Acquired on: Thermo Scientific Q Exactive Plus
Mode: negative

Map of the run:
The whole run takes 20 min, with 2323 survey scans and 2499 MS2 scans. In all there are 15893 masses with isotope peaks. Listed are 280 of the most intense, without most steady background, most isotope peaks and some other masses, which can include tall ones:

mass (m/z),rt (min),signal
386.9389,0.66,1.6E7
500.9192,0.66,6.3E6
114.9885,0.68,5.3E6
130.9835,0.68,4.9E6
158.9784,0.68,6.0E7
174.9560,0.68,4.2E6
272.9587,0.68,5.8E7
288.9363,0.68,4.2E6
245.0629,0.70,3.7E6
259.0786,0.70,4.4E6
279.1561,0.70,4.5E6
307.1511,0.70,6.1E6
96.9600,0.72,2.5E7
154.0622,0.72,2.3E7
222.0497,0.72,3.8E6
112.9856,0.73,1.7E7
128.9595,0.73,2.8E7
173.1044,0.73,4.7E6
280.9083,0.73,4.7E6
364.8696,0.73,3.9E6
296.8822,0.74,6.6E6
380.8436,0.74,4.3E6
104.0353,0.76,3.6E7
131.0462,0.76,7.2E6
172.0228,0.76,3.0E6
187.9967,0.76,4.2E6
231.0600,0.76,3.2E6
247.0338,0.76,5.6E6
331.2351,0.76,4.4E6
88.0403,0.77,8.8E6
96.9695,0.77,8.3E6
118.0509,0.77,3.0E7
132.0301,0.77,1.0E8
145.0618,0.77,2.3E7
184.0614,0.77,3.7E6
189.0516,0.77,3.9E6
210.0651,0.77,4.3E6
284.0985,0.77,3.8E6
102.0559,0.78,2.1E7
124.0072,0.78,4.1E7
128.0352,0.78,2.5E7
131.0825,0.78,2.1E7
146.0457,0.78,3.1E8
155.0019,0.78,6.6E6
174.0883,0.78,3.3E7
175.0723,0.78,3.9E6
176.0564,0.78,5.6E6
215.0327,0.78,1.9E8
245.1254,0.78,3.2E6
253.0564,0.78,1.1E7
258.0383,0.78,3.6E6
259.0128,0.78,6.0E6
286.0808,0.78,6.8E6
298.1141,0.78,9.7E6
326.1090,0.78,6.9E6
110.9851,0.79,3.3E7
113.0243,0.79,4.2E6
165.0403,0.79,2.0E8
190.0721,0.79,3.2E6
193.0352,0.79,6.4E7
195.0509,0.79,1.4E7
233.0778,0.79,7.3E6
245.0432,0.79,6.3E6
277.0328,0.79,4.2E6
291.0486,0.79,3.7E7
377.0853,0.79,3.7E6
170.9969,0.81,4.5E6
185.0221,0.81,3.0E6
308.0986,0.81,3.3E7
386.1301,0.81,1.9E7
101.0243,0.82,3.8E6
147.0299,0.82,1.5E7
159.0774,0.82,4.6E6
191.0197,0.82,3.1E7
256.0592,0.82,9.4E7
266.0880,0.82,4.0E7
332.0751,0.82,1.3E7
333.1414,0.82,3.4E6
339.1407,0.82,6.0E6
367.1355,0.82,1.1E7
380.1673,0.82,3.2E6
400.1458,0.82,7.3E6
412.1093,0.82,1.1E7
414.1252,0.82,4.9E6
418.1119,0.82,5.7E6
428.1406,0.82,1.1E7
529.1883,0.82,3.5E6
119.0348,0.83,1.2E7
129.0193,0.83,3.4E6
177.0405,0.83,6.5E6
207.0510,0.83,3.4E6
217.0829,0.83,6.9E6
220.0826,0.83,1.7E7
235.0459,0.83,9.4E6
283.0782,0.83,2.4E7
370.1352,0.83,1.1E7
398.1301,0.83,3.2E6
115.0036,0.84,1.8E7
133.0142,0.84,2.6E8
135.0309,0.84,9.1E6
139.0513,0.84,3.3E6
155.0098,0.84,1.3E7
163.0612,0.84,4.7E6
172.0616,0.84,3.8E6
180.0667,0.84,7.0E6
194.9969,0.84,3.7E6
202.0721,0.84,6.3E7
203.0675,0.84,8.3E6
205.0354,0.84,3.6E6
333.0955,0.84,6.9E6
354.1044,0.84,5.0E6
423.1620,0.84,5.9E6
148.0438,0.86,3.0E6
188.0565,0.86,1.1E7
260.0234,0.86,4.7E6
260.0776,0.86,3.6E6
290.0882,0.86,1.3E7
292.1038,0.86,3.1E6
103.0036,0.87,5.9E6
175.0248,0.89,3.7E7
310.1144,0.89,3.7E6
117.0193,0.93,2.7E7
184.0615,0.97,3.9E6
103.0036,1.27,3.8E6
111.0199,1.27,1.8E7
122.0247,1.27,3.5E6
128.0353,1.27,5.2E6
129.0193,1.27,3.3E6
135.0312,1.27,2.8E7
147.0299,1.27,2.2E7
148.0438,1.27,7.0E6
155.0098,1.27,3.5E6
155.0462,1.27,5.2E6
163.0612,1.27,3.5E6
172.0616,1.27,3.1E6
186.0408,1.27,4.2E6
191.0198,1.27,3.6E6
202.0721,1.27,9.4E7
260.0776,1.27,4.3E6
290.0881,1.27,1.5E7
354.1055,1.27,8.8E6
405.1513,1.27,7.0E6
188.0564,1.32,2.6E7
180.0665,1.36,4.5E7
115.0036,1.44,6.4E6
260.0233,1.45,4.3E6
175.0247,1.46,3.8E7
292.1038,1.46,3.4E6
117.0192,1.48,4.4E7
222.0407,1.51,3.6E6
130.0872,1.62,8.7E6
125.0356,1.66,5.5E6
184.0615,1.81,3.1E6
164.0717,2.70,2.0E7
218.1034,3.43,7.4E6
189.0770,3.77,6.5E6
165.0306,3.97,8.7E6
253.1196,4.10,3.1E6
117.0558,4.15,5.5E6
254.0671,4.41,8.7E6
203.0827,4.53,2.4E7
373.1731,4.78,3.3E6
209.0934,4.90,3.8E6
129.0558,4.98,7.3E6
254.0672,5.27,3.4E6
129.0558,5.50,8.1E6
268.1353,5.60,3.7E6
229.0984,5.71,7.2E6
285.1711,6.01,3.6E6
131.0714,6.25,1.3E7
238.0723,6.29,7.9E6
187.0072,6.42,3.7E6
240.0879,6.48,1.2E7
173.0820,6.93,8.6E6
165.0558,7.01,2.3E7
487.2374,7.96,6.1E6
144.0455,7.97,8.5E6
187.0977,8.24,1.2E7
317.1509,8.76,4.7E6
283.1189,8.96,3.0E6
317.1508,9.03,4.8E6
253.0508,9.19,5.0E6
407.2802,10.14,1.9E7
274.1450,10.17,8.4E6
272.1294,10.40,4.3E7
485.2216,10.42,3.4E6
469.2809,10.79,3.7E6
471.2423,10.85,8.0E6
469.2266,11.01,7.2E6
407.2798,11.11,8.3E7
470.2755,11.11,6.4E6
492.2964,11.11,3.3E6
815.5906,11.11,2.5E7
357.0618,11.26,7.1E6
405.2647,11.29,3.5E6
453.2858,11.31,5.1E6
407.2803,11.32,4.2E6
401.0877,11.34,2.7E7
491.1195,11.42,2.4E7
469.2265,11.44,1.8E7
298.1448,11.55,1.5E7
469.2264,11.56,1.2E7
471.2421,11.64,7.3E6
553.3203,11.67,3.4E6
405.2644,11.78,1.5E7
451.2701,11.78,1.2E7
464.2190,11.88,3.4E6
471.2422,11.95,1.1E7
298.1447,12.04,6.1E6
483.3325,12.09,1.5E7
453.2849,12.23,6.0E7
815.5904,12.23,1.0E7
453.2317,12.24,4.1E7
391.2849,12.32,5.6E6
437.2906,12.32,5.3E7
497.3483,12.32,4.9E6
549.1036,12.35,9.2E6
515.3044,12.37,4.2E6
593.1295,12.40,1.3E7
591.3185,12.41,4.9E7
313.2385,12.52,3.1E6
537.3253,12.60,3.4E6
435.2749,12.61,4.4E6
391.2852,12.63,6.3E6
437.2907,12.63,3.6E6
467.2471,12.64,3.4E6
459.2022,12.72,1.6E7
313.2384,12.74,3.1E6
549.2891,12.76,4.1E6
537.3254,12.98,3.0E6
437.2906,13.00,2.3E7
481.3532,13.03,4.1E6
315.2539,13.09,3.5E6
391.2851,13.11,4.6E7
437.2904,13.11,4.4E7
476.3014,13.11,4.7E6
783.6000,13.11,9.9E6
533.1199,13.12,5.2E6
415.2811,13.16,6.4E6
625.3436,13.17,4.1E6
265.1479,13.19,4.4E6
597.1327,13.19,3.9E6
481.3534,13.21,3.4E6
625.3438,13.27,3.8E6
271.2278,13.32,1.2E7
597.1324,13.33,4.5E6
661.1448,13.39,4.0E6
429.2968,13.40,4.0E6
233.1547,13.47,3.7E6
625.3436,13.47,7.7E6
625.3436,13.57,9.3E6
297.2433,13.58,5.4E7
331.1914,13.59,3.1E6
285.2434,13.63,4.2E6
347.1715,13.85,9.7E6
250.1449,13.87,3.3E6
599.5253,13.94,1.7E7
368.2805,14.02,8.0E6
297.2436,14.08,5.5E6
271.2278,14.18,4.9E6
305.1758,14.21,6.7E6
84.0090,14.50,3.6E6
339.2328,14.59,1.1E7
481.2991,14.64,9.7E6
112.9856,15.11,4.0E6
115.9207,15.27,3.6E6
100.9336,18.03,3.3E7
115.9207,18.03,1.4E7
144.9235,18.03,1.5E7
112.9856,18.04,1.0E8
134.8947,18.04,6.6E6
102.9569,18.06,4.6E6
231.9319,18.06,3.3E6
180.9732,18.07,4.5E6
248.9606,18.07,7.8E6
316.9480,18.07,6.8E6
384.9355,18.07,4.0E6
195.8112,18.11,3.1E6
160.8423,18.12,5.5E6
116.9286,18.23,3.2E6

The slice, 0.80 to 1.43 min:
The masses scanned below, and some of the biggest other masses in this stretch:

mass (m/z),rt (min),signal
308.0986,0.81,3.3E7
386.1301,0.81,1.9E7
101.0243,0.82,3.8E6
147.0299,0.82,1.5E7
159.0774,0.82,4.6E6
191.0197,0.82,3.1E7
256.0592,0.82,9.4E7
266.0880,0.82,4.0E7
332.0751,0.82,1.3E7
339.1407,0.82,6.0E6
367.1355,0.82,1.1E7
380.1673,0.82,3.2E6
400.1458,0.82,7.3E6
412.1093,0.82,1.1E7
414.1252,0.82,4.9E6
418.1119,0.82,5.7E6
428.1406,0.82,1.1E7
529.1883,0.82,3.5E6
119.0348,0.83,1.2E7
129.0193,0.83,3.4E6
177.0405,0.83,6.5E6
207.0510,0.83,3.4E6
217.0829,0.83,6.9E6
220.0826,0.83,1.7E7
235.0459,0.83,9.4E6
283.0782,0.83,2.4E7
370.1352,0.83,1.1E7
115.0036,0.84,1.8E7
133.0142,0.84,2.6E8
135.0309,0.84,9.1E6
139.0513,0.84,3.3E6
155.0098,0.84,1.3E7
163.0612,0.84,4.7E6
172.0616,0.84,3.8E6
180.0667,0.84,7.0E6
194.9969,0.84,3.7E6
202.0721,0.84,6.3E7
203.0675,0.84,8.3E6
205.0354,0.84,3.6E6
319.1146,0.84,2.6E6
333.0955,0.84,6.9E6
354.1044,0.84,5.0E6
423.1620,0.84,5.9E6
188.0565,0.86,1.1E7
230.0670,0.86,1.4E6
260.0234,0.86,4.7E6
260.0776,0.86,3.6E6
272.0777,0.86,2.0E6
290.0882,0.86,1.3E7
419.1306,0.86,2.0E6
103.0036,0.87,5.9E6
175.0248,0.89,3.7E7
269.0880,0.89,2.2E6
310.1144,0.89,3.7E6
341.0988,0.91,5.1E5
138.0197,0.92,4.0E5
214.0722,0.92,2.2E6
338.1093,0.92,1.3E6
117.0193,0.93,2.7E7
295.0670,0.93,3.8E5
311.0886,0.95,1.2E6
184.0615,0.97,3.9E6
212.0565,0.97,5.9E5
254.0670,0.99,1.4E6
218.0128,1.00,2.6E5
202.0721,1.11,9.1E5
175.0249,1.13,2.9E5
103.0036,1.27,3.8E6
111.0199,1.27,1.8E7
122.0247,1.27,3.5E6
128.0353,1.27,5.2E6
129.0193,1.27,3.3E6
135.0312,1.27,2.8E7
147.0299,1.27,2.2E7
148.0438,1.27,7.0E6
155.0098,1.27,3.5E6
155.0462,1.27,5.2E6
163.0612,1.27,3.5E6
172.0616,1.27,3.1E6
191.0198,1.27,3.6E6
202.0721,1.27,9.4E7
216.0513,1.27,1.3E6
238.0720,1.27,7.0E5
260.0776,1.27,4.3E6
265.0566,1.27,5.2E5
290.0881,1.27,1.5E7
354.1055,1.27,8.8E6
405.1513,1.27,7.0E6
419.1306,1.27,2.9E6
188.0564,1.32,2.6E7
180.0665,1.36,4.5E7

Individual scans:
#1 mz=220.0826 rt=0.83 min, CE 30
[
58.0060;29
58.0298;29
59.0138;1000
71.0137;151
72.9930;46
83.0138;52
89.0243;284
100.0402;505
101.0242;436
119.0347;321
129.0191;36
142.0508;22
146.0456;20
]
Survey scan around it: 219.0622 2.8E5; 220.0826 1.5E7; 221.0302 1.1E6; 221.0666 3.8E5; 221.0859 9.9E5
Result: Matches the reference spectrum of N-acetylglucosamine. Formula C8H15NO6, ion [M-H]-, structure C1(N=C(C)O)C(O)OC(CO)C(O)C1O. The spectrum does not separate it from N-Acetyl-D-Mannosamine (CC(O)=NC(C=O)C(O)C(O)C(O)CO). (Organic oxygen compounds > Organooxygen compounds).
Peaks:
142.0508 C6H8NO3- (loss of C2H6O3)
119.0347 C4H7O4- (loss of C4H7NO2)
101.0242 C4H5O3- (loss of C4H9NO3)
100.0402 C4H6NO2- (loss of C4H8O4)
89.0243 C3H5O3- (loss of C5H9NO3)
83.0138 C4H3O2- (loss of C4H11NO4)
72.9930 C2HO3- (loss of C6H13NO3)
71.0137 C3H3O2- (loss of C5H11NO4)
59.0138 C2H3O2- (loss of C6H11NO4)
58.0298 C2H4NO- (loss of C6H10O5)

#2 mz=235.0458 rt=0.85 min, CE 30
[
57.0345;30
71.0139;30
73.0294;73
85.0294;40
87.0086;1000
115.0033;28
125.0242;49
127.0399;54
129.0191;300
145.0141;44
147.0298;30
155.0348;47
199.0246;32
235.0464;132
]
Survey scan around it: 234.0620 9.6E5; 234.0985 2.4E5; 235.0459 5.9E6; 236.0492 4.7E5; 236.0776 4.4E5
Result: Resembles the [M+HCOO]- spectrum of Ribono-1,4-lactone (O=C1OC(CO)C(O)C1O, m/z 193.0354); the precursor differs by +C2H2O. Likely C7H10O6, observed as [M+HCOO]-. The link is tentative.
Peaks:
235.0464 C8H11O8- (precursor)
147.0298 C5H7O5- (loss of C3H4O3)
129.0191 C5H5O4- (loss of C3H6O4)
127.0399 C6H7O3- (loss of C2H4O5)
125.0242 C6H5O3- (loss of C2H6O5)
87.0086 C3H3O3- (loss of C5H8O5)
85.0294 C4H5O2- (loss of C4H6O6)
57.0345 C3H5O- (loss of C5H6O7)

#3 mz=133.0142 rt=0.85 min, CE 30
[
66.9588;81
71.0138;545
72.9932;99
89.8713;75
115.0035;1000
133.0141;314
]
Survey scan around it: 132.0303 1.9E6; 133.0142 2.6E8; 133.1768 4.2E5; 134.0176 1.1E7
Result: The ion is C4H5O5-. (p = 1.00).
Peaks:
133.0141 C4H5O5- (precursor)
115.0035 C4H3O4- (loss of H2O)
72.9932 C2HO3- (loss of C2H4O2)
71.0138 C3H3O2- (loss of CH2O3)

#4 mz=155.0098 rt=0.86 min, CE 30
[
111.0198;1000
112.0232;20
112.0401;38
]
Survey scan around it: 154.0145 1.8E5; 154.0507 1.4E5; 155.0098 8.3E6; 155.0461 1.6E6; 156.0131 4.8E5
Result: Ion C5H3N2O4-, likely [M-H]- of C5H4N2O4; structure open. (p = 0.99).
Peaks:
111.0198 C4H3N2O2- (loss of CO2)
Structure candidates for C5H4N2O4 [M-H]-, most likely first:
36% Orotic acid, O=C(O)c1cc(O)nc(O)n1
64% something else

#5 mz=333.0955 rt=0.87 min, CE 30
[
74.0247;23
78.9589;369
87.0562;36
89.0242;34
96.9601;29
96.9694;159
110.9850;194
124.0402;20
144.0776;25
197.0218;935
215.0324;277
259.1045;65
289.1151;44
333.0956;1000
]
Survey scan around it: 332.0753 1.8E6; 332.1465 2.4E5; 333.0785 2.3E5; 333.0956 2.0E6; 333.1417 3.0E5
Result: Tentatively O=P(O)(OCC(CO)(CO)CO)OCC(CO)(CO)CO (C10H23O10P, [M-H]-). (p = 0.54). Class: Organic phosphoric acids and derivatives.
Peaks:
333.0956 C10H22O10P- (precursor)
215.0324 C5H12O7P- (loss of C5H10O3)
197.0218 C5H10O6P- (loss of C5H12O4)
110.9850 CH4O4P-
96.9694 H2O4P-
78.9589 O3P-
Structure candidates for C10H23O10P [M-H]-, most likely first:
54% O=P(O)(OCC(CO)(CO)CO)OCC(CO)(CO)CO
46% something else

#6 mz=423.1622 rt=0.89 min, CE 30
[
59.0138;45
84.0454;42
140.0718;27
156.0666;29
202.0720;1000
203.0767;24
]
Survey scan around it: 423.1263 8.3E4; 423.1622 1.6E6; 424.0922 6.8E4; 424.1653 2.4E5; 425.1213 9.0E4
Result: Tentative composition C16H27N2O11-. (p = 0.65).
Peaks:
202.0720 C8H12NO5-
84.0454 C4H6NO-
59.0138 C2H3O2-

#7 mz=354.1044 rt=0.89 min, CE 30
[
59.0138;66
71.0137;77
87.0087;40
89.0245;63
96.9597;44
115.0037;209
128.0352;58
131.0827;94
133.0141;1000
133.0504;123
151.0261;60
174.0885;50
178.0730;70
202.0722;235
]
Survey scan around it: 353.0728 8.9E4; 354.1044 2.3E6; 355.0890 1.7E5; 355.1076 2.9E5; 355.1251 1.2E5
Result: The ion is C12H20NO11-. (p = 0.98). Class: Organooxygen compounds. This ion alone may not settle the call.
Peaks:
202.0722 C8H12NO5- (loss of C4H8O6)
133.0504 C5H9O4-
133.0141 C4H5O5-
128.0352 C5H6NO3-
115.0037 C4H3O4-
89.0245 C3H5O3-
71.0137 C3H3O2-
59.0138 C2H3O2-

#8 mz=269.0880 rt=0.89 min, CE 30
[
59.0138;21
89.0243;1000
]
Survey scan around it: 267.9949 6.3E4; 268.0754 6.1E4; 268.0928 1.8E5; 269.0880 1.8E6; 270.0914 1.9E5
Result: The ion is C9H17O9-. (p = 0.99).
Peaks:
89.0243 C3H5O3- (loss of C6H12O6)

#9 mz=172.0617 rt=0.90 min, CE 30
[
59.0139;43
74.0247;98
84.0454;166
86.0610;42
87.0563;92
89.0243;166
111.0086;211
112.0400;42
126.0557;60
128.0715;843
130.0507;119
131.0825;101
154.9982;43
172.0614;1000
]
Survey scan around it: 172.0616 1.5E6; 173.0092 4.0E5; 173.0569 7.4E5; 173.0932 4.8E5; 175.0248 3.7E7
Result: The ion is C7H10NO4-. (p = 1.00).
Peaks:
172.0614 C7H10NO4- (precursor)
130.0507 C5H8NO3- (loss of C2H2O)
128.0715 C6H10NO2- (loss of CO2)
126.0557 C6H8NO2- (loss of CH2O2)
112.0400 C5H6NO2- (loss of C2H4O2)
111.0086 C5H3O3- (loss of C2H7NO)
89.0243 C3H5O3- (loss of C4H5NO)
86.0610 C4H8NO- (loss of C3H2O3)
84.0454 C4H6NO- (loss of C3H4O3)
74.0247 C2H4NO2- (loss of C5H6O2)
59.0139 C2H3O2- (loss of C5H7NO2)

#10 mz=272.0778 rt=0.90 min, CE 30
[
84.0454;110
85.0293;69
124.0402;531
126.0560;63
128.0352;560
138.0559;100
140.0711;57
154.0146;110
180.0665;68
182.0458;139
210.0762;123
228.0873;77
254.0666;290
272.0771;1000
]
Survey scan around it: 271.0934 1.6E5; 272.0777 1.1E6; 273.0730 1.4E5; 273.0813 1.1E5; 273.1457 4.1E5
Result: Ion C11H14NO7-, likely [M-H]- of C11H15NO7; structure open. (p = 0.94).
Peaks:
272.0771 C11H14NO7- (precursor)
254.0666 C11H12NO6- (loss of H2O)
228.0873 C10H14NO5- (loss of CO2)
210.0762 C10H12NO4- (loss of CH2O3)
182.0458 C8H8NO4- (loss of C3H6O3)
180.0665 C9H10NO3- (loss of C2H4O4)
154.0146 C6H4NO4- (loss of C5H10O3)
140.0711 C7H10NO2- (loss of C4H4O5)
138.0559 C7H8NO2- (loss of C4H6O5)
128.0352 C5H6NO3- (loss of C6H8O4)
126.0560 C6H8NO2- (loss of C5H6O5)
124.0402 C6H6NO2- (loss of C5H8O5)
85.0293 C4H5O2- (loss of C7H9NO5)
84.0454 C4H6NO- (loss of C7H8O6)

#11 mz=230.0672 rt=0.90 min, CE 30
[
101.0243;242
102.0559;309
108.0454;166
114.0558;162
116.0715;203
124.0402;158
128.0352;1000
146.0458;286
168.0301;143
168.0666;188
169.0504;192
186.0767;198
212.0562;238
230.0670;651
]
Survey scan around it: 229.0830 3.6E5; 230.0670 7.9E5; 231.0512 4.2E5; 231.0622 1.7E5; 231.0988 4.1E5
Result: The ion is C9H12NO6-. (p = 1.00).
Peaks:
230.0670 C9H12NO6- (precursor)
212.0562 C9H10NO5- (loss of H2O)
186.0767 C8H12NO4- (loss of CO2)
169.0504 C8H9O4- (loss of CH3NO2)
168.0666 C8H10NO3- (loss of CH2O3)
168.0301 C7H6NO4- (loss of C2H6O2)
146.0458 C5H8NO4- (loss of C4H4O2)
128.0352 C5H6NO3- (loss of C4H6O3)
124.0402 C6H6NO2- (loss of C3H6O4)
116.0715 C5H10NO2- (loss of C4H2O4)
114.0558 C5H8NO2- (loss of C4H4O4)
108.0454 C6H6NO- (loss of C3H6O5)
102.0559 C4H8NO2- (loss of C5H4O4)
101.0243 C4H5O3- (loss of C5H7NO3)

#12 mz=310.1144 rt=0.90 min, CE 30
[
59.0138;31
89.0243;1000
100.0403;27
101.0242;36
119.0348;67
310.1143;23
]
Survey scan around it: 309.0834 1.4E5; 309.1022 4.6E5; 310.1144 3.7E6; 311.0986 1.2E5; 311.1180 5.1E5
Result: Tentative composition C11H20NO9-. (p = 0.70).
Peaks:
310.1143 C11H20NO9- (precursor)
119.0348 C4H7O4- (loss of C7H13NO5)
89.0243 C3H5O3-

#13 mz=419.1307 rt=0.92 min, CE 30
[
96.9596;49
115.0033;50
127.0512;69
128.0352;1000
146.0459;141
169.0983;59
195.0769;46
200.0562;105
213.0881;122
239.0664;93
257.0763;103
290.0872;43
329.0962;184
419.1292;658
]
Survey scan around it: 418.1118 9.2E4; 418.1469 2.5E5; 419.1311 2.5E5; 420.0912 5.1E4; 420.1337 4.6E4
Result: The ion is C16H23N2O11-. (p = 0.99). Class: Carboxylic acids and derivatives.
Peaks:
419.1292 C16H23N2O11- (precursor)
290.0872 C11H16NO8- (loss of C5H7NO3)
239.0664 C10H11N2O5- (loss of C6H12O6)
213.0881 C9H13N2O4-
200.0562 C8H10NO5-
195.0769 C9H11N2O3-
169.0983 C8H13N2O2-
146.0459 C5H8NO4-
128.0352 C5H6NO3-
127.0512 C5H7N2O2-
115.0033 C4H3O4-

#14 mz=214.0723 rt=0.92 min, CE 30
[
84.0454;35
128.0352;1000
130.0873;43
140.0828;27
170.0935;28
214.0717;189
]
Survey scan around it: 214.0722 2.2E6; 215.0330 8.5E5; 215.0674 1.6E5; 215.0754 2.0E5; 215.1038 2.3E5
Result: Ion C9H12NO5-, likely [M-H]- of C9H13NO5; structure open. (p = 0.97). Class: Carboxylic acids and derivatives.
Peaks:
214.0717 C9H12NO5- (precursor)
130.0873 C6H12NO2- (loss of C3O3)
128.0352 C5H6NO3- (loss of C4H6O2)

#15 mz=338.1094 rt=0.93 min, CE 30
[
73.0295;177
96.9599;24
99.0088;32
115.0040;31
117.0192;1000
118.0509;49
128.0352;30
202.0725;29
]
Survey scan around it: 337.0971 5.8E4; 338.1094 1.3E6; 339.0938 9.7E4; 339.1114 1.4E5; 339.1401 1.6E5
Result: Tentative composition C12H20NO10-. (p = 0.58).
Peaks:
118.0509 C4H8NO3-
117.0192 C4H5O4-
73.0295 C3H5O2-

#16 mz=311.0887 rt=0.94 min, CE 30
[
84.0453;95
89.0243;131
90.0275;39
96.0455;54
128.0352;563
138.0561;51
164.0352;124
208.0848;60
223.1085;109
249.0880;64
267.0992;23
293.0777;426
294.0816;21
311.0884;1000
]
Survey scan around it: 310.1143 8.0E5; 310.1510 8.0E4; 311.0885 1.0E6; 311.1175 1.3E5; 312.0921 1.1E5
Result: Ion C13H15N2O7-, likely [M-H]- of C13H16N2O7; structure open. (p = 0.98). Class: Carboxylic acids and derivatives.
Peaks:
311.0884 C13H15N2O7- (precursor)
293.0777 C13H13N2O6- (loss of H2O)
267.0992 C12H15N2O5- (loss of CO2)
249.0880 C12H13N2O4- (loss of CH2O3)
223.1085 C11H15N2O3- (loss of C2O4)
208.0848 C10H12N2O3-•
164.0352 C8H6NO3- (loss of C5H9NO4)
138.0561 C7H8NO2- (loss of C6H7NO5)
128.0352 C5H6NO3- (loss of C8H9NO4)
96.0455 C5H6NO-
89.0243 C3H5O3-
84.0453 C4H6NO-

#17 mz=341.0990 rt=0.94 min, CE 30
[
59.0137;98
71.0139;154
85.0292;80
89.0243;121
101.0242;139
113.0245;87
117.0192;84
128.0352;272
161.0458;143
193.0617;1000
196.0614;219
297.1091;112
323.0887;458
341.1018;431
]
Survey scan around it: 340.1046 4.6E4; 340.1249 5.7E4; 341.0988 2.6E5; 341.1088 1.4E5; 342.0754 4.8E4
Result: Tentative composition C14H17N2O8-. (p = 0.82).
Peaks:
341.1018 C14H17N2O8- (precursor)
323.0887 C14H15N2O7- (loss of H2O)
297.1091 C13H17N2O6- (loss of CO2)
196.0614 C9H10NO4- (loss of C5H7NO4)
193.0617 C9H9N2O3- (loss of C5H8O5)
161.0458 C6H9O5- (loss of C8H8N2O3)
128.0352 C5H6NO3-
117.0192 C4H5O4-
113.0245 C5H5O3-
101.0242 C4H5O3-
89.0243 C3H5O3-
85.0292 C4H5O2-
71.0139 C3H3O2-
59.0137 C2H3O2-

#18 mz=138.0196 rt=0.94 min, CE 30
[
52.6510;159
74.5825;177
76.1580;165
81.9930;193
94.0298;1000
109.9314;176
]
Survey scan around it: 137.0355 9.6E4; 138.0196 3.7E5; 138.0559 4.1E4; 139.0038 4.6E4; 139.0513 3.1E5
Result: Ion C6H4NO3-, likely [M-H]- of C6H5NO3; structure open. (p = 0.94).
Peaks:
94.0298 C5H4NO- (loss of CO2)
81.9930 C3NO2- (loss of C3H4O)
Structure candidates for C6H5NO3 [M-H]-, most likely first:
36% 6-hydroxynicotinate, O=C(O)c1ccc(=O)[nH]c1
5% 2-oxo-1H-pyridine-3-carboxylic acid, O=C(O)c1ccc[nH]c1=O
59% something else

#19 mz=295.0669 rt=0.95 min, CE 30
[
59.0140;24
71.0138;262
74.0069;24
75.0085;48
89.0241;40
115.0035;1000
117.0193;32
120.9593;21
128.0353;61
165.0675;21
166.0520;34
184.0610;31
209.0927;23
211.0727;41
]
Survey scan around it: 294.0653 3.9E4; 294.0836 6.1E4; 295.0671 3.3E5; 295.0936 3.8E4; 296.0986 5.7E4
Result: The ion is C10H15O10-. (p = 1.00).
Peaks:
115.0035 C4H3O4- (loss of C6H12O6)
89.0241 C3H5O3-
75.0085 C2H3O3-
71.0138 C3H3O2-

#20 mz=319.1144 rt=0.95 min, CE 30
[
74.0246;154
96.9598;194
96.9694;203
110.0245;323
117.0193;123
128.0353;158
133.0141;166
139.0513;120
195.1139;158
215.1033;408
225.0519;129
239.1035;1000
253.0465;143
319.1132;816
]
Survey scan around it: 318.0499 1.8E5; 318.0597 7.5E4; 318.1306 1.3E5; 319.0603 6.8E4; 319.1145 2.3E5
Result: Tentative composition C12H19N2O8-. (p = 0.80). Class: Carboxylic acids and derivatives.
Peaks:
319.1132 C12H19N2O8- (precursor)
253.0465 C10H9N2O6-
239.1035 C11H15N2O4- (loss of CH4O4)
225.0519 C9H9N2O5-
215.1033 C9H15N2O4- (loss of C3H4O4)
195.1139 C10H15N2O2- (loss of C2H4O6)
139.0513 C6H7N2O2- (loss of C6H12O6)
133.0141 C4H5O5- (loss of C8H14N2O3)
128.0353 C5H6NO3- (loss of C7H13NO5)
117.0193 C4H5O4-
110.0245 C5H4NO2-
74.0246 C2H4NO2-

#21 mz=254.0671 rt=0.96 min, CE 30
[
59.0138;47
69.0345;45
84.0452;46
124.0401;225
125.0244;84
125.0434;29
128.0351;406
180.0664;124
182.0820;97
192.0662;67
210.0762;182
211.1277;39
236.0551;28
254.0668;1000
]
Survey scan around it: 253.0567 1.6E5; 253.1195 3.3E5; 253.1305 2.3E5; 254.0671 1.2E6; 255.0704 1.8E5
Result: The ion is C11H12NO6-. (p = 1.00). Class: Carboxylic acids and derivatives.
Peaks:
254.0668 C11H12NO6- (precursor)
210.0762 C10H12NO4- (loss of CO2)
192.0662 C10H10NO3- (loss of CH2O3)
182.0820 C9H12NO3- (loss of C2O3)
180.0664 C9H10NO3- (loss of C2H2O3)
128.0351 C5H6NO3- (loss of C6H6O3)
125.0244 C6H5O3- (loss of C5H7NO3)
124.0401 C6H6NO2- (loss of C5H6O4)
84.0452 C4H6NO- (loss of C7H6O5)
69.0345 C4H5O- (loss of C7H7NO5)
59.0138 C2H3O2- (loss of C9H9NO4)

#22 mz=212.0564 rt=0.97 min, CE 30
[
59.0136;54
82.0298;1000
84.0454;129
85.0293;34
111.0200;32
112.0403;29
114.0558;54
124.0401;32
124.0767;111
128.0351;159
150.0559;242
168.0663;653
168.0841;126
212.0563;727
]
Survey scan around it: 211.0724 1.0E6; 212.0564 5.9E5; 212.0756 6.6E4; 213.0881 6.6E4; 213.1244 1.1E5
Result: Ion C9H10NO5-, likely [M-H]- of C9H11NO5; structure open. (p = 0.96).
Peaks:
212.0563 C9H10NO5- (precursor)
168.0663 C8H10NO3- (loss of CO2)
150.0559 C8H8NO2- (loss of CH2O3)
128.0351 C5H6NO3- (loss of C4H4O2)
124.0767 C7H10NO- (loss of C2O4)
114.0558 C5H8NO2- (loss of C4H2O3)
84.0454 C4H6NO- (loss of C5H4O4)
82.0298 C4H4NO- (loss of C5H6O4)
59.0136 C2H3O2- (loss of C7H7NO3)
Structure candidates for C9H11NO5 [M-H]-, most likely first:
13% 2-(furan-2-ylamino)pentanedioic acid, O=C(O)CCC(Nc1ccco1)C(=O)O
7% 2-(but-2-ynoylamino)pentanedioic acid, CC#CC(=O)NC(CCC(=O)O)C(=O)O
80% something else

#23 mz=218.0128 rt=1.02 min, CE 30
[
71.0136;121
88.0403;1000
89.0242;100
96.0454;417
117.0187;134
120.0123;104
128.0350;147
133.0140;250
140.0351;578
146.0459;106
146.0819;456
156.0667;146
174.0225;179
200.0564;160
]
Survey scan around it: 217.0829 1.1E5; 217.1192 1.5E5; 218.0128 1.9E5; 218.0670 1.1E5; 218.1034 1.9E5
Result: Ion C7H8NO5S-, likely [M-H]- of C7H9NO5S; structure open. (p = 0.94).
Peaks:
174.0225 C6H8NO3S- (loss of CO2)
146.0459 C5H8NO4- (loss of C2OS)
140.0351 C6H6NO3- (loss of CH2O2S)
133.0140 C4H5O5- (loss of C3H3NS)
128.0350 C5H6NO3- (loss of C2H2O2S)
120.0123 C3H6NO2S- (loss of C4H2O3)
117.0187 C4H5O4- (loss of C3H3NOS)
96.0454 C5H6NO- (loss of C2H2O4S)
89.0242 C3H5O3- (loss of C4H3NO2S)
88.0403 C3H6NO2- (loss of C4H2O3S)
71.0136 C3H3O2- (loss of C4H5NO3S)

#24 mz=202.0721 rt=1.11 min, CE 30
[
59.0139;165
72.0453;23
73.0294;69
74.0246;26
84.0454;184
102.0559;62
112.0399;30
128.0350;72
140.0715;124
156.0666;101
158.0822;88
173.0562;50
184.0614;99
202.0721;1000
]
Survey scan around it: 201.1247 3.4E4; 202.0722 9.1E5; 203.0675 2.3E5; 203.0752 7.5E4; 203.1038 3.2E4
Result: The ion is C8H12NO5-. (p = 1.00).
Peaks:
202.0721 C8H12NO5- (precursor)
184.0614 C8H10NO4- (loss of H2O)
158.0822 C7H12NO3- (loss of CO2)
156.0666 C7H10NO3- (loss of CH2O2)
140.0715 C7H10NO2- (loss of CH2O3)
128.0350 C5H6NO3- (loss of C3H6O2)
112.0399 C5H6NO2- (loss of C3H6O3)
102.0559 C4H8NO2- (loss of C4H4O3)
84.0454 C4H6NO- (loss of C4H6O4)
74.0246 C2H4NO2- (loss of C6H8O3)
73.0294 C3H5O2- (loss of C5H7NO3)
72.0453 C3H6NO- (loss of C5H6O4)
59.0139 C2H3O2- (loss of C6H9NO3)

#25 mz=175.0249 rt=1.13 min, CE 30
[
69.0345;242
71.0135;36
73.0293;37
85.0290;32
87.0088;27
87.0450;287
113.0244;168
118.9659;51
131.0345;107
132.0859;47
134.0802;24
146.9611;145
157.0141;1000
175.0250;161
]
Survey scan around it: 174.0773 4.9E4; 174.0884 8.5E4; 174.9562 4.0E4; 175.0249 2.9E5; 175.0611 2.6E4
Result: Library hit: Tricarballylic acid; C6H8O6; [M-H]-; O=C(O)CC(CC(=O)O)C(=O)O.
Peaks:
175.0250 C6H7O6- (precursor)
157.0141 C6H5O5- (loss of H2O)
131.0345 C5H7O4- (loss of CO2)
113.0244 C5H5O3- (loss of CH2O3)
87.0450 C4H7O2- (loss of C2O4)
85.0290 C4H5O2- (loss of C2H2O4)
71.0135 C3H3O2- (loss of C3H4O4)
69.0345 C4H5O- (loss of C2H2O5)

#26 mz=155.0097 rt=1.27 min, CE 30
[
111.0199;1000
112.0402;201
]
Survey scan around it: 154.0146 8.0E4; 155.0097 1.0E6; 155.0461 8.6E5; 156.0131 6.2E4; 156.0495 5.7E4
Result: Ion C5H3N2O4-, likely [M-H]- of C5H4N2O4; structure open. (p = 0.98).
Peaks:
111.0199 C4H3N2O2- (loss of CO2)
Structure candidates for C5H4N2O4 [M-H]-, most likely first:
36% Orotic acid, O=C(O)c1cc(O)nc(O)n1
6% 1H-pyrazole-3,5-dicarboxylic acid, O=C(O)c1cc(C(=O)O)[nH]n1
58% something else

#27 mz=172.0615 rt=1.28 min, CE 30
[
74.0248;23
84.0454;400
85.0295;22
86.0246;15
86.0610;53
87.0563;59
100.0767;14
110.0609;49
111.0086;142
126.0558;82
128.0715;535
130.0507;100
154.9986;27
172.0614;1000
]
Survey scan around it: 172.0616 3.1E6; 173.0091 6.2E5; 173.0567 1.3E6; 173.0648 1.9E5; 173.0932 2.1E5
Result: Tentative composition C7H10NO4-. (p = 0.82).
Peaks:
172.0614 C7H10NO4- (precursor)
130.0507 C5H8NO3- (loss of C2H2O)
128.0715 C6H10NO2- (loss of CO2)
126.0558 C6H8NO2- (loss of CH2O2)
111.0086 C5H3O3- (loss of C2H7NO)
110.0609 C6H8NO- (loss of CH2O3)
86.0610 C4H8NO- (loss of C3H2O3)
85.0295 C4H5O2- (loss of C3H5NO2)
84.0454 C4H6NO- (loss of C3H4O3)
74.0248 C2H4NO2- (loss of C5H6O2)

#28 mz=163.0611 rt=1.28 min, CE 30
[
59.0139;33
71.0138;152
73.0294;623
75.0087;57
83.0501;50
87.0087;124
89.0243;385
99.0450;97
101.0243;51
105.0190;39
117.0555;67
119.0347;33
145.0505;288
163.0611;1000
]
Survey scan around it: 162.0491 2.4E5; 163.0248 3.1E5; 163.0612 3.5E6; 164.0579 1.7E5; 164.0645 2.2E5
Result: The ion is C6H11O5-. (p = 1.00).
Peaks:
163.0611 C6H11O5- (precursor)
145.0505 C6H9O4- (loss of H2O)
119.0347 C4H7O4- (loss of C2H4O)
117.0555 C5H9O3- (loss of CH2O2)
105.0190 C3H5O4- (loss of C3H6O)
101.0243 C4H5O3- (loss of C2H6O2)
99.0450 C5H7O2- (loss of CH2O2 + H2O)
89.0243 C3H5O3- (loss of C3H6O2)
87.0087 C3H3O3- (loss of C3H8O2)
83.0501 C5H7O- (loss of CH4O4)
75.0087 C2H3O3- (loss of C4H8O2)
73.0294 C3H5O2- (loss of C3H6O3)
71.0138 C3H3O2- (loss of C3H8O3)
59.0139 C2H3O2- (loss of C4H8O3)

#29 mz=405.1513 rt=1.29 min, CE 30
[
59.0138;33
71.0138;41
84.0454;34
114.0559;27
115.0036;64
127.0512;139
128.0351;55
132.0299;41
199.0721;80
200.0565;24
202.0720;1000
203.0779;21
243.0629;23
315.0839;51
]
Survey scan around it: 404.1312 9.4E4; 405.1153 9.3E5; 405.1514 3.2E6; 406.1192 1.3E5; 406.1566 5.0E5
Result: The ion is C16H25N2O10-. (p = 0.98).
Peaks:
315.0839 C12H15N2O8- (loss of C4H10O2)
202.0720 C8H12NO5-
199.0721 C8H11N2O4-
132.0299 C4H6NO4-
128.0351 C5H6NO3-
127.0512 C5H7N2O2-
115.0036 C4H3O4-
71.0138 C3H3O2-

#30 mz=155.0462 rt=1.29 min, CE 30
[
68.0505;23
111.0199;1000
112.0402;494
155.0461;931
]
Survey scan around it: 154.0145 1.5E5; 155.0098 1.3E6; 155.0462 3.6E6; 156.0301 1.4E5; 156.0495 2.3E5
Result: Ion C6H7N2O3-, likely [M-H]- of C6H8N2O3; structure open. (p = 0.93).
Peaks:
155.0461 C6H7N2O3- (precursor)
112.0402 C5H6NO2- (loss of HNCO)
111.0199 C4H3N2O2- (loss of C2H4O)

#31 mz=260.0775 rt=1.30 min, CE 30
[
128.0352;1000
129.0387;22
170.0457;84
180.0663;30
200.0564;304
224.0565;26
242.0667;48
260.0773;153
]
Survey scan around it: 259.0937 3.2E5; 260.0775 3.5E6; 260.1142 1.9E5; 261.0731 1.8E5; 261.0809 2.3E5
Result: The ion is C10H14NO7-. (p = 1.00). Class: Carboxylic acids and derivatives.
Peaks:
260.0773 C10H14NO7- (precursor)
242.0667 C10H12NO6- (loss of H2O)
200.0564 C8H10NO5- (loss of C2H4O2)
170.0457 C7H8NO4- (loss of C3H6O3)
128.0352 C5H6NO3- (loss of C5H8O4)

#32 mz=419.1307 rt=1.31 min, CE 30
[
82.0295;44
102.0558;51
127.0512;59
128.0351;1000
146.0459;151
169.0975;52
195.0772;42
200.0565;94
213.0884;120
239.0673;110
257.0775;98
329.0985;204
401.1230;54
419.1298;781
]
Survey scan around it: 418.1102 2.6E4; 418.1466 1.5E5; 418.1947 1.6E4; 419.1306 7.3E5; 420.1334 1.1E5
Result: Ion C16H23N2O11-, likely [M-H]- of C16H24N2O11; structure open. (p = 0.97). Class: Carboxylic acids and derivatives.
Peaks:
419.1298 C16H23N2O11- (precursor)
329.0985 C13H17N2O8- (loss of C3H6O3)
257.0775 C10H13N2O6- (loss of C6H10O5)
239.0673 C10H11N2O5- (loss of C6H12O6)
213.0884 C9H13N2O4-
200.0565 C8H10NO5-
195.0772 C9H11N2O3-
169.0975 C8H13N2O2-
146.0459 C5H8NO4-
128.0351 C5H6NO3-
127.0512 C5H7N2O2-
102.0558 C4H8NO2-
82.0295 C4H4NO-
Structure candidates for C16H24N2O11 [M-H]-, most likely first:
13% O=C(O)CCC(NC(=O)C1CCC(=O)N1CC1(O)OC(CO)C(O)C1O)C(=O)O (in silico)
87% something else

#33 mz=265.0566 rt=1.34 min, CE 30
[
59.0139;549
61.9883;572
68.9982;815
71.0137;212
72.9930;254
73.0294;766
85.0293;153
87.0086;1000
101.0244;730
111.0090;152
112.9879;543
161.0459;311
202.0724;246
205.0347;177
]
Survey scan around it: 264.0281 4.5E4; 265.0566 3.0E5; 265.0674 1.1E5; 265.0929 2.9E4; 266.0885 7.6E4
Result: The ion is C9H13O9-. (p = 0.99).
Peaks:
205.0347 C7H9O7- (loss of C2H4O2)
161.0459 C6H9O5- (loss of C3H4O4)
112.9879 C4HO4- (loss of C5H12O5)
111.0090 C5H3O3- (loss of C4H10O6)
101.0244 C4H5O3- (loss of C5H8O6)
87.0086 C3H3O3- (loss of C6H10O6)
85.0293 C4H5O2- (loss of C5H8O7)
73.0294 C3H5O2- (loss of C6H8O7)
72.9930 C2HO3- (loss of C7H12O6)
71.0137 C3H3O2- (loss of C6H10O7)
68.9982 C3HO2- (loss of C6H12O7)
59.0139 C2H3O2-

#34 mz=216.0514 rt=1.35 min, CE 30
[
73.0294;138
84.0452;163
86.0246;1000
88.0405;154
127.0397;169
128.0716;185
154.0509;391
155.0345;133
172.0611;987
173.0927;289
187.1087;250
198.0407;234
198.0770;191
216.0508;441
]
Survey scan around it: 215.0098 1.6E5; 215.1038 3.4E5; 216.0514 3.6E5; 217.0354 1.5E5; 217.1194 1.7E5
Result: The ion is C8H10NO6-. (p = 1.00). Class: Carboxylic acids and derivatives.
Peaks:
216.0508 C8H10NO6- (precursor)
198.0407 C8H8NO5- (loss of H2O)
172.0611 C7H10NO4- (loss of CO2)
155.0345 C7H7O4- (loss of CH3NO2)
154.0509 C7H8NO3- (loss of CH2O3)
128.0716 C6H10NO2- (loss of C2O4)
127.0397 C6H7O3- (loss of C2H3NO3)
88.0405 C3H6NO2- (loss of C5H4O4)
86.0246 C3H4NO2- (loss of C5H6O4)
84.0452 C4H6NO- (loss of C4H4O5)
73.0294 C3H5O2- (loss of C5H5NO4)

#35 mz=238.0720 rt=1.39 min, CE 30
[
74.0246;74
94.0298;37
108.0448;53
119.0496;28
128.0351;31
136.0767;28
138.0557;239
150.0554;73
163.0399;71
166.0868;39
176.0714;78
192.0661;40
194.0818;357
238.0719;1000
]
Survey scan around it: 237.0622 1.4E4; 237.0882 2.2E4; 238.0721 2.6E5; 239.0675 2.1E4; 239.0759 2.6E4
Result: The ion is C11H12NO5-. (p = 1.00).
Peaks:
238.0719 C11H12NO5- (precursor)
194.0818 C10H12NO3- (loss of CO2)
192.0661 C10H10NO3- (loss of CH2O2)
176.0714 C10H10NO2- (loss of CH2O3)
166.0868 C9H12NO2- (loss of C2O3)
163.0399 C9H7O3- (loss of C2H5NO2)
150.0554 C8H8NO2- (loss of C3H4O3)
138.0557 C7H8NO2- (loss of C4H4O3)
136.0767 C8H10NO- (loss of C3H2O4)
128.0351 C5H6NO3- (loss of C6H6O2)
119.0496 C8H7O- (loss of C3H5NO4)
108.0448 C6H6NO- (loss of C5H6O4)
94.0298 C5H4NO- (loss of C6H8O4)
74.0246 C2H4NO2- (loss of C9H8O3)

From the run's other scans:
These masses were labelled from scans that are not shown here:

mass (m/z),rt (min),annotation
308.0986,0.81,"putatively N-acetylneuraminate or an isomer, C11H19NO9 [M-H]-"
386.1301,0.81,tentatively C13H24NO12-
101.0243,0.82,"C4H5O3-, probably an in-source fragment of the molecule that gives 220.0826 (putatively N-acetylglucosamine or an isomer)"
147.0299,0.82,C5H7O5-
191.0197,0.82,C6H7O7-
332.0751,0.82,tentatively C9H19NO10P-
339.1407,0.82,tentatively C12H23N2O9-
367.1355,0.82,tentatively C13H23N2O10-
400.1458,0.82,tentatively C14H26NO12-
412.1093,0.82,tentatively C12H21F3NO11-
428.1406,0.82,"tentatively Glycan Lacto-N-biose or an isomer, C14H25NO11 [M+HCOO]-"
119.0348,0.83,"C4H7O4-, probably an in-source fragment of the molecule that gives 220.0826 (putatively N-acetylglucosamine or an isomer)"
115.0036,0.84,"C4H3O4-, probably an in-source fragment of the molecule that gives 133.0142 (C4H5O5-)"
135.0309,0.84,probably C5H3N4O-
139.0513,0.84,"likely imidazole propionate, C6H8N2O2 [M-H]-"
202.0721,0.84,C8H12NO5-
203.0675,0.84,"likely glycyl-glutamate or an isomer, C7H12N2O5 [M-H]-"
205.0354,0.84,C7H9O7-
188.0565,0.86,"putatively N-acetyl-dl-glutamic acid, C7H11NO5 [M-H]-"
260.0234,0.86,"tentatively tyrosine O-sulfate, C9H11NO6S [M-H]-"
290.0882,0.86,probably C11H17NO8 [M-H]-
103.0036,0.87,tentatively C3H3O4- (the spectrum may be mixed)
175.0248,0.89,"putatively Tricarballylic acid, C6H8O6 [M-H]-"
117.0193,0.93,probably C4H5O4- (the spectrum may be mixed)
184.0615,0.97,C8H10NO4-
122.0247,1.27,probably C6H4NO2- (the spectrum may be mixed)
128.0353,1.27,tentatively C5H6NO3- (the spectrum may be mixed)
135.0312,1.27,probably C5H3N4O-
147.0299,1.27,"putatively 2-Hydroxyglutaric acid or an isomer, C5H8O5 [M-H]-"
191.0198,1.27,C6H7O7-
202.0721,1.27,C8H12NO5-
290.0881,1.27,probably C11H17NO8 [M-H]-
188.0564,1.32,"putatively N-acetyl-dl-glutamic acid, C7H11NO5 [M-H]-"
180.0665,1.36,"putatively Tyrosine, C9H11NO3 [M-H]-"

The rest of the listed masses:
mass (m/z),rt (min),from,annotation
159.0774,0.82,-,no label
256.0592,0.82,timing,probably [M+Cl]- of the molecule that gives 220.0826 (putatively N-acetylglucosamine or an isomer)
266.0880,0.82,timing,probably [M+HCOO]- of the molecule that gives 220.0826 (putatively N-acetylglucosamine or an isomer)
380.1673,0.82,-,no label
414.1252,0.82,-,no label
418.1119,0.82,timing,probably [M+Cl]- of the molecule that gives 428.1406 (tentatively Glycan Lacto-N-biose or an isomer)
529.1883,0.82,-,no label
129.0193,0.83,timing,probably an in-source fragment of the molecule that gives 235.0459 (C7H10O6)
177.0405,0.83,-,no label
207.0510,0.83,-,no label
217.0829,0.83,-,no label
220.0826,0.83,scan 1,"putatively N-acetylglucosamine or an isomer, C8H15NO6 [M-H]-"
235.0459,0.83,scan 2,probably C7H10O6 [M+HCOO]-
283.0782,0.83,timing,probably [M+NO3]- of the molecule that gives 220.0826 (putatively N-acetylglucosamine or an isomer)
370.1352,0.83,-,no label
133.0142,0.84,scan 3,C4H5O5-
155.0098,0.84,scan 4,probably C5H4N2O4 [M-H]-
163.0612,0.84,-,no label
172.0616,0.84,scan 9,C7H10NO4-
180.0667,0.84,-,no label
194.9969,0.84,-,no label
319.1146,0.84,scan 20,tentatively C12H19N2O8-
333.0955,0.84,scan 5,"tentatively O=P(O)(OCC(CO)(CO)CO)OCC(CO)(CO)CO, C10H23O10P [M-H]-, usually a lab contaminant"
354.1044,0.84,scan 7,probably C12H20NO11-
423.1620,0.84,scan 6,tentatively C16H27N2O11-
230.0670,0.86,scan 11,C9H12NO6-
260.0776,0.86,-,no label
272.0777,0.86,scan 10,probably C11H15NO7 [M-H]-
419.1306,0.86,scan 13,C16H23N2O11-
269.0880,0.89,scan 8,C9H17O9-
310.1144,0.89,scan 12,tentatively C11H20NO9-
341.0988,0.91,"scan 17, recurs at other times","tentatively C14H17N2O8- (perhaps background, or a peak's tail)"
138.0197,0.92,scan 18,probably C6H5NO3 [M-H]-
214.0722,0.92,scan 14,probably C9H13NO5 [M-H]-
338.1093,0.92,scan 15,tentatively C12H20NO10-
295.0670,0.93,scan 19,C10H15O10-
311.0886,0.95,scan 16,probably C13H16N2O7 [M-H]-
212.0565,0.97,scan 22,probably C9H11NO5 [M-H]-
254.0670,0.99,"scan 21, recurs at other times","C11H12NO6- (perhaps background, or a peak's tail)"
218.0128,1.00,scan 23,probably C7H9NO5S [M-H]-
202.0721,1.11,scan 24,C8H12NO5-
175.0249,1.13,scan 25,"putatively Tricarballylic acid, C6H8O6 [M-H]-"
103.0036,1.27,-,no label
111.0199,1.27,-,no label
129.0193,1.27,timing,probably [M-H-H2O]- of the molecule that gives 147.0299 (putatively 2-Hydroxyglutaric acid or an isomer)
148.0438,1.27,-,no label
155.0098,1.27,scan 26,probably C5H4N2O4 [M-H]-
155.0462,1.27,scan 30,probably C6H8N2O3 [M-H]-
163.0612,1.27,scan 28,C6H11O5-
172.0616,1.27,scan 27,tentatively C7H10NO4-
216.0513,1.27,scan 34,C8H10NO6-
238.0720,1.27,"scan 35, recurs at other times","C11H12NO5- (perhaps background, or a peak's tail)"
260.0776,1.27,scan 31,C10H14NO7-
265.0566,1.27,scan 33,C9H13O9-
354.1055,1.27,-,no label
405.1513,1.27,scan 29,C16H25N2O10-
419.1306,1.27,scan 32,probably C16H24N2O11 [M-H]-

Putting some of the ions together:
- At 0.82 min, 2 masses probably come from one molecule, tentatively Glycan Lacto-N-biose or an isomer (C14H25NO11): 428.1406 [M+HCOO]- and 418.1119 [M+Cl]-.
- At 0.83 min, 6 masses probably come from one molecule, putatively N-acetylglucosamine or an isomer (C8H15NO6): 220.0826 [M-H]-, 266.0880 [M+HCOO]-, 256.0592 [M+Cl]-, 283.0782 [M+NO3]-, 101.0243 fragment and 119.0348 fragment.
- At 0.83 min, 2 masses probably come from one molecule, C7H10O6: 235.0459 [M+HCOO]- and 129.0193 fragment.
- At 1.27 min, 2 masses probably come from one molecule, putatively 2-Hydroxyglutaric acid or an isomer (C5H8O5): 147.0299 [M-H]- and 129.0193 [M-H-H2O]-.